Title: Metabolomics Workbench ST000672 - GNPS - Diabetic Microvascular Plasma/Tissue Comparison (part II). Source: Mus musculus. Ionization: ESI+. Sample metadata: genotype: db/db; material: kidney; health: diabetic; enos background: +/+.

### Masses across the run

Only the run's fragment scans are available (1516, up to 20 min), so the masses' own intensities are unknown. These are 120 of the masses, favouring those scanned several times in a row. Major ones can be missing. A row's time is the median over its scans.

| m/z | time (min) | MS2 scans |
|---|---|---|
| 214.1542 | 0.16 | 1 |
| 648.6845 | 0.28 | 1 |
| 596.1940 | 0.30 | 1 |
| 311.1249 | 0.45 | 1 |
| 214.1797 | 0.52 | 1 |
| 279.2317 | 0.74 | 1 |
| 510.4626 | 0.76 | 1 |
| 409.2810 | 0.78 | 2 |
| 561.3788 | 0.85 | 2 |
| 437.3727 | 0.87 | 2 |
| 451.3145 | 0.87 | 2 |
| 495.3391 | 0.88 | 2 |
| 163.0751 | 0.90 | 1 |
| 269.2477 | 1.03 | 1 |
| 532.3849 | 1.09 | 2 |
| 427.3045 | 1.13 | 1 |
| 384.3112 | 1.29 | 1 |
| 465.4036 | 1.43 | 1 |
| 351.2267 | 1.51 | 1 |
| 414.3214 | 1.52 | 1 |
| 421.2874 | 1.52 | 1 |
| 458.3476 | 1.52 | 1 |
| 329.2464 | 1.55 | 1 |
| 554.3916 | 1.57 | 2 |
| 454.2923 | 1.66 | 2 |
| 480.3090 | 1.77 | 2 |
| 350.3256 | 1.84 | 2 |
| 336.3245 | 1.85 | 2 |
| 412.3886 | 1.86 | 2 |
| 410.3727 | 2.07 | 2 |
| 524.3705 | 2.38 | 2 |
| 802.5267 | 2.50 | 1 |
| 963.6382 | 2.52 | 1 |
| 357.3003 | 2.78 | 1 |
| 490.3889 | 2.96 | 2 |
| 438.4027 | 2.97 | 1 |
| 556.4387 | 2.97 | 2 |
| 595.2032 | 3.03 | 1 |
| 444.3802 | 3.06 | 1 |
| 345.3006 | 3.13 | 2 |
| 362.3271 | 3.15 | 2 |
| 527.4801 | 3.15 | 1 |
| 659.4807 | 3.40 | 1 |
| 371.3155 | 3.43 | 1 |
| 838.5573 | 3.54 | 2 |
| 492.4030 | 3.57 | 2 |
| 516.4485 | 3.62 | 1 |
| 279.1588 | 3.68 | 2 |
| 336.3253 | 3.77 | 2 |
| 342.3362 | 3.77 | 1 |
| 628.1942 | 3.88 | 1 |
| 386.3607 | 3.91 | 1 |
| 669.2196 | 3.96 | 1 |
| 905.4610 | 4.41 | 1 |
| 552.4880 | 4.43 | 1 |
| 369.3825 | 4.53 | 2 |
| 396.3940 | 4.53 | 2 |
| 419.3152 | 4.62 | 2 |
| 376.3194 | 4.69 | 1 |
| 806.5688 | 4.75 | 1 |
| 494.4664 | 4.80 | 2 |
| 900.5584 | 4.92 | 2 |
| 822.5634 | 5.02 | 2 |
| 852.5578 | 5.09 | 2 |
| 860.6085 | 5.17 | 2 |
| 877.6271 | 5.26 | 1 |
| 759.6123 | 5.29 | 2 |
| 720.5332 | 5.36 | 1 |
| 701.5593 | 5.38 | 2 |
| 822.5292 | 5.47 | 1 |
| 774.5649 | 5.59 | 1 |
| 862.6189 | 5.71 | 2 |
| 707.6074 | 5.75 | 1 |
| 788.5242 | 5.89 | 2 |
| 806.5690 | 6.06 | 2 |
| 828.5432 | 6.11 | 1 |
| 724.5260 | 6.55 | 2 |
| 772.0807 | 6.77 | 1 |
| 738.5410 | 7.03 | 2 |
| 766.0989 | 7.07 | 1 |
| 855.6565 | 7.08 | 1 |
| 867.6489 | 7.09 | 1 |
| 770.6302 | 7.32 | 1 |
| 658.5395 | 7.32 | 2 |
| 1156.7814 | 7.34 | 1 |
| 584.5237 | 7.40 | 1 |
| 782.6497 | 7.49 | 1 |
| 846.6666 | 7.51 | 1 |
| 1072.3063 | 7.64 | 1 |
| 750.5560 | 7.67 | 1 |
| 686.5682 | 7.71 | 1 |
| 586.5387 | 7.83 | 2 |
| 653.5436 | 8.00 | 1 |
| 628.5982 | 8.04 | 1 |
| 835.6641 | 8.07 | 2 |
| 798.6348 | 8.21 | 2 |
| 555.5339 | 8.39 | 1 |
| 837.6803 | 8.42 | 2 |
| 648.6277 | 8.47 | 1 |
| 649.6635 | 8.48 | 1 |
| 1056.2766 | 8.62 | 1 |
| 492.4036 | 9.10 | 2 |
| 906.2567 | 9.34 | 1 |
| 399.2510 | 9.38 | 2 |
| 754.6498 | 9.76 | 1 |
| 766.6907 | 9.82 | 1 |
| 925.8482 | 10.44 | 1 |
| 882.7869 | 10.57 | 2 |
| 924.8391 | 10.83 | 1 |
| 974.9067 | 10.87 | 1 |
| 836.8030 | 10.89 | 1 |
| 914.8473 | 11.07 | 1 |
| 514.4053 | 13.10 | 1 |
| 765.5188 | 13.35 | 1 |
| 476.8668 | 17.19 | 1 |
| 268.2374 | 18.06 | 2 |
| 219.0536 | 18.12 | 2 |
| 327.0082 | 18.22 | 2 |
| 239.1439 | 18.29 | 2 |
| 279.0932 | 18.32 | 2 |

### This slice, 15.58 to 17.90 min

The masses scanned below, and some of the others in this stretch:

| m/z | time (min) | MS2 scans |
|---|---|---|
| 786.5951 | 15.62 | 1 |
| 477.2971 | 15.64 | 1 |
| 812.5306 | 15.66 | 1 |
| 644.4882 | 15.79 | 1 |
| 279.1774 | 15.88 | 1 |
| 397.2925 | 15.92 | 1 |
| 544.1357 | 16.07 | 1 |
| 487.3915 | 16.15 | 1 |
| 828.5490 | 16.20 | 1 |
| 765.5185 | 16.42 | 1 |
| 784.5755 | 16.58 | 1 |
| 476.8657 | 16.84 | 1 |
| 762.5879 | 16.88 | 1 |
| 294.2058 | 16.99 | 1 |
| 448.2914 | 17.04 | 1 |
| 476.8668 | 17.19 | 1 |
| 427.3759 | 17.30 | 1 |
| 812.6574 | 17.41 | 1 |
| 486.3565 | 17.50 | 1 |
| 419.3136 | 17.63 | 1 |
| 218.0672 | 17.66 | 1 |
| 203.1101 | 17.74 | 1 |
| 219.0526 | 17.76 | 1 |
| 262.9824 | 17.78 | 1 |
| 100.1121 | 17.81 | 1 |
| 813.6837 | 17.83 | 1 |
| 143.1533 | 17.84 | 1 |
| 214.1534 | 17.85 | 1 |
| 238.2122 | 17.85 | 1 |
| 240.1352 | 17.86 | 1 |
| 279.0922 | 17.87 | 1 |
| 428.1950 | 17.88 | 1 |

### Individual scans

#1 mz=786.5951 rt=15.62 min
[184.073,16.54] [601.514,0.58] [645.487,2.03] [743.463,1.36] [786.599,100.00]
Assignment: Best ion formula, uncertain: C44H85NO8P+. (p = 0.66)

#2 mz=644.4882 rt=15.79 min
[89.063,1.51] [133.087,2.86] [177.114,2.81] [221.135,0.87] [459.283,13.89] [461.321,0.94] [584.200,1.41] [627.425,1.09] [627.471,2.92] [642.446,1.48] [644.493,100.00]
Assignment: Tentatively CCCCCCCCCCCCOCCOCCOCCOCCOCCOCCOCCOCCOCCOCCO or a related isomer (C32H66O11, [M+NH4]+). (p = 0.50). Likely class: Organooxygen compounds.
Chance of each structure for C32H66O11 [M+NH4]+:
- CCCCCCCCCCCCOCCOCCOCCOCCOCCOCCOCCOCCOCCOCCO (19%)
- CCCCCCCCCCC(C)OCCOCCOCCOCCOCCOCCOCCOCCOCCOCCO (in silico) (3%)
- not listed (78%)

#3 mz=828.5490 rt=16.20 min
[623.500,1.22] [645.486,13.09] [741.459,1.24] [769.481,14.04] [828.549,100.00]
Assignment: Ion C46H80NNaO8P+, likely [M+Na]+ of C46H80NO8P; structure open. (p = 0.92) Likely class: Glycerophospholipids.

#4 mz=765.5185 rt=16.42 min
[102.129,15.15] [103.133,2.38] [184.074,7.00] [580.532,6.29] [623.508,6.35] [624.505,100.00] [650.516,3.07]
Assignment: Mass differences fit C2H8NO4P to 624.505. By mass alone: 102.129 C6H16N+. No confident formula. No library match.

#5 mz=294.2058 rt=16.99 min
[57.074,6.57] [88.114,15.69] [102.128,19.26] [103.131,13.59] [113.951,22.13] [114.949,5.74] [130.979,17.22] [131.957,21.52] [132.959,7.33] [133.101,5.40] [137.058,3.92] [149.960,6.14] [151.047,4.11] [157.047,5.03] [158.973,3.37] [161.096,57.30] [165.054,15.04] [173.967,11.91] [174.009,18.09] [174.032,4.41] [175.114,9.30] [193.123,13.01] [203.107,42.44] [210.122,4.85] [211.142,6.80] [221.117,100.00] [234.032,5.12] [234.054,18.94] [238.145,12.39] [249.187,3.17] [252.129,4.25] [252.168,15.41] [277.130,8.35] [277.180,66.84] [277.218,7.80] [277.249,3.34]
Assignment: Mass differences fit NH3 to 277.180, C4H8 to 238.145. By mass alone: 133.101 C10H13+, 102.128 C6H16N+. Tentative formulas, best first: C17H28NO3+, score 0.78. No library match.

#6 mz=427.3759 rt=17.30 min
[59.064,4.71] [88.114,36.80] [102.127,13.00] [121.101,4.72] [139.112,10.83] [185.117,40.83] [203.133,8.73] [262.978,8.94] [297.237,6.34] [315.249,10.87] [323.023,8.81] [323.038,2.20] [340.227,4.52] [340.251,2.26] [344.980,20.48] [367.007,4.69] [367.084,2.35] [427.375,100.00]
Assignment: By mass alone: 121.101 C9H13+, 102.127 C6H16N+. No confident formula. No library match.

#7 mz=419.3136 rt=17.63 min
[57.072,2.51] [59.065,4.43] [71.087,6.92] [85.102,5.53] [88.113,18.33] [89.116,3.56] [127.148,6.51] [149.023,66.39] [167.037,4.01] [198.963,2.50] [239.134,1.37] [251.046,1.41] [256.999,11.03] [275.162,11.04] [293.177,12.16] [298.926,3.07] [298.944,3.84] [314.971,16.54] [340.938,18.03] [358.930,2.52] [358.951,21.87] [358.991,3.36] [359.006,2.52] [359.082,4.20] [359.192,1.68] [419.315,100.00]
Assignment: Composition C26H43O4+; not identified further. This scan alone may not settle the call.

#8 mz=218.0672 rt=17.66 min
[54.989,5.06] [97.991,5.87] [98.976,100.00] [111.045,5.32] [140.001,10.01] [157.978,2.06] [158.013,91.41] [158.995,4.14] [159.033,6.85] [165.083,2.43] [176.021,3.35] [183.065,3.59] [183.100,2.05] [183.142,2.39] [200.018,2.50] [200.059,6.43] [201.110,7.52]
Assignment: Reads as calcium adduct ion (CaC5H17NO4Na+). (p = 0.55)

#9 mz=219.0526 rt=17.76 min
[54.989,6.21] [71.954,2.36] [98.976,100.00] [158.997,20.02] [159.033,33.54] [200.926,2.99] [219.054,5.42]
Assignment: Likely metal adduct ion. (p = 0.60)

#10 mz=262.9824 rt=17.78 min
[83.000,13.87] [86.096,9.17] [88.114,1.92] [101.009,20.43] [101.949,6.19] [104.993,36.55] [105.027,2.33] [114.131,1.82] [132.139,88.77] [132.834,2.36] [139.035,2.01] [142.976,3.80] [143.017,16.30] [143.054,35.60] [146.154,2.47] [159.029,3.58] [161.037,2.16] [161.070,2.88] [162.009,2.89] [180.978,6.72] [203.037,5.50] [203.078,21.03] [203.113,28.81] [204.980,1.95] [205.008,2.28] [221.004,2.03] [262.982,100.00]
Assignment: No confident formula. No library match.

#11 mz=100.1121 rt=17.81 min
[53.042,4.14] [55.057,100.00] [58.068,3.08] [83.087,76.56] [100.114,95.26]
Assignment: Mass differences fit NH3 to 83.087. Composition C6H14N+; not identified further.

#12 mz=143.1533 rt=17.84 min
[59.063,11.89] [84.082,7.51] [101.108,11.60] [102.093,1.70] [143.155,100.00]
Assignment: Ion C8H19N2+, likely [M+H]+ of C8H18N2; structure open.

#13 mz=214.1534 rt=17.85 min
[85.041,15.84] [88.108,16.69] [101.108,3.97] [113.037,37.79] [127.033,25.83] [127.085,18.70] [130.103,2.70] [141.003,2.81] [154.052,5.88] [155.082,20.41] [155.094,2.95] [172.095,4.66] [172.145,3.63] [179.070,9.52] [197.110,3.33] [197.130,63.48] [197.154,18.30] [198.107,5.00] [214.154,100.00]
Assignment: Best ion formula, uncertain: C10H20N3O2+. This scan alone may not settle the call.

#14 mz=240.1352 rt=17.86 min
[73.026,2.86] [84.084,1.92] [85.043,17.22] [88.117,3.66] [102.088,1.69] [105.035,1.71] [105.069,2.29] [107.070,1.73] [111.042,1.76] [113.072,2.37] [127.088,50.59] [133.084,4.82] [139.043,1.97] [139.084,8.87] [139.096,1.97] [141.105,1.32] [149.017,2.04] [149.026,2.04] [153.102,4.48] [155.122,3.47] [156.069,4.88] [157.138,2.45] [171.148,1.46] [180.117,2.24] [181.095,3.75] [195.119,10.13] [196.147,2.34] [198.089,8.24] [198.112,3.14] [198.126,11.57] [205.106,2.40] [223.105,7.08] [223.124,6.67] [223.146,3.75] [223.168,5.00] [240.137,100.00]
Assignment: Mass differences fit C2H2O to 198.126, C3H6 to 198.089. No confident formula. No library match.

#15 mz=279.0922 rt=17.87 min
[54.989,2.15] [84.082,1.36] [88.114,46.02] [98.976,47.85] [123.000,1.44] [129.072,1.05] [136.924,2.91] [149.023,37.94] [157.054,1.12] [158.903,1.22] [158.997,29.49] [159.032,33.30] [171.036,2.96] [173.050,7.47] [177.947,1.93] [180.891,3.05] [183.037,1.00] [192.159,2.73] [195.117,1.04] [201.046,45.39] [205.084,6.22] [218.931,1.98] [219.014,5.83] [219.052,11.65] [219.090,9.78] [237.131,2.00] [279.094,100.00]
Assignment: Mass differences fit C6H6 to 201.046. Composition C18H16OP+; not identified further. Some main peaks are unassigned, so the spectrum may be mixed.

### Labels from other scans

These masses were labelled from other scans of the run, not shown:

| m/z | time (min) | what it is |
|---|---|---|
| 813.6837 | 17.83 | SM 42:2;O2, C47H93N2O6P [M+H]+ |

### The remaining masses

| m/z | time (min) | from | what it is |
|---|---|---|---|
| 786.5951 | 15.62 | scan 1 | tentatively C44H85NO8P+ |
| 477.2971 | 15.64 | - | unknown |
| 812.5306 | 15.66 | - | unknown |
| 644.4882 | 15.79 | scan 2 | tentatively CCCCCCCCCCCCOCCOCCOCCOCCOCCOCCOCCOCCOCCOCCO or an isomer, C32H66O11 [M+NH4]+, usually a lab contaminant |
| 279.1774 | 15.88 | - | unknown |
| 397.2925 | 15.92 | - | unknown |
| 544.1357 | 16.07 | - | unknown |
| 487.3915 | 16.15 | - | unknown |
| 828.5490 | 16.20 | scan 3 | probably C46H80NO8P [M+Na]+ |
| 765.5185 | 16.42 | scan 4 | unknown |
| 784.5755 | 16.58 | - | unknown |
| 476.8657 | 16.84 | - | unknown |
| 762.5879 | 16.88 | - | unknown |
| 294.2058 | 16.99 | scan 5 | unknown |
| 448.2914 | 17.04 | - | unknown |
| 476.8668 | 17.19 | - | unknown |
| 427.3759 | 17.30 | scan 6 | unknown |
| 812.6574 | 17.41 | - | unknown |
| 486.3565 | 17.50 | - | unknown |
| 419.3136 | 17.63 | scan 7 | probably C26H43O4+ |
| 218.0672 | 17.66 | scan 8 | probably a calcium adduct ion |
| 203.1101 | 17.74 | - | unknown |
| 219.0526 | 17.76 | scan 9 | probably a metal adduct ion |
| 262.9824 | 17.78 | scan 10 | unknown |
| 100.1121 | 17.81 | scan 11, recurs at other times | probably C6H14N+ (perhaps background, or a peak's tail) |
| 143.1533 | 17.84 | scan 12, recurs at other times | probably C8H18N2 [M+H]+ (perhaps background, or a peak's tail) |
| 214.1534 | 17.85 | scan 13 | tentatively C10H20N3O2+ |
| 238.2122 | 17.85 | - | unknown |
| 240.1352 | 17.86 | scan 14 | unknown |
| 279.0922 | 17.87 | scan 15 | probably C18H16OP+ (the spectrum may be mixed) |
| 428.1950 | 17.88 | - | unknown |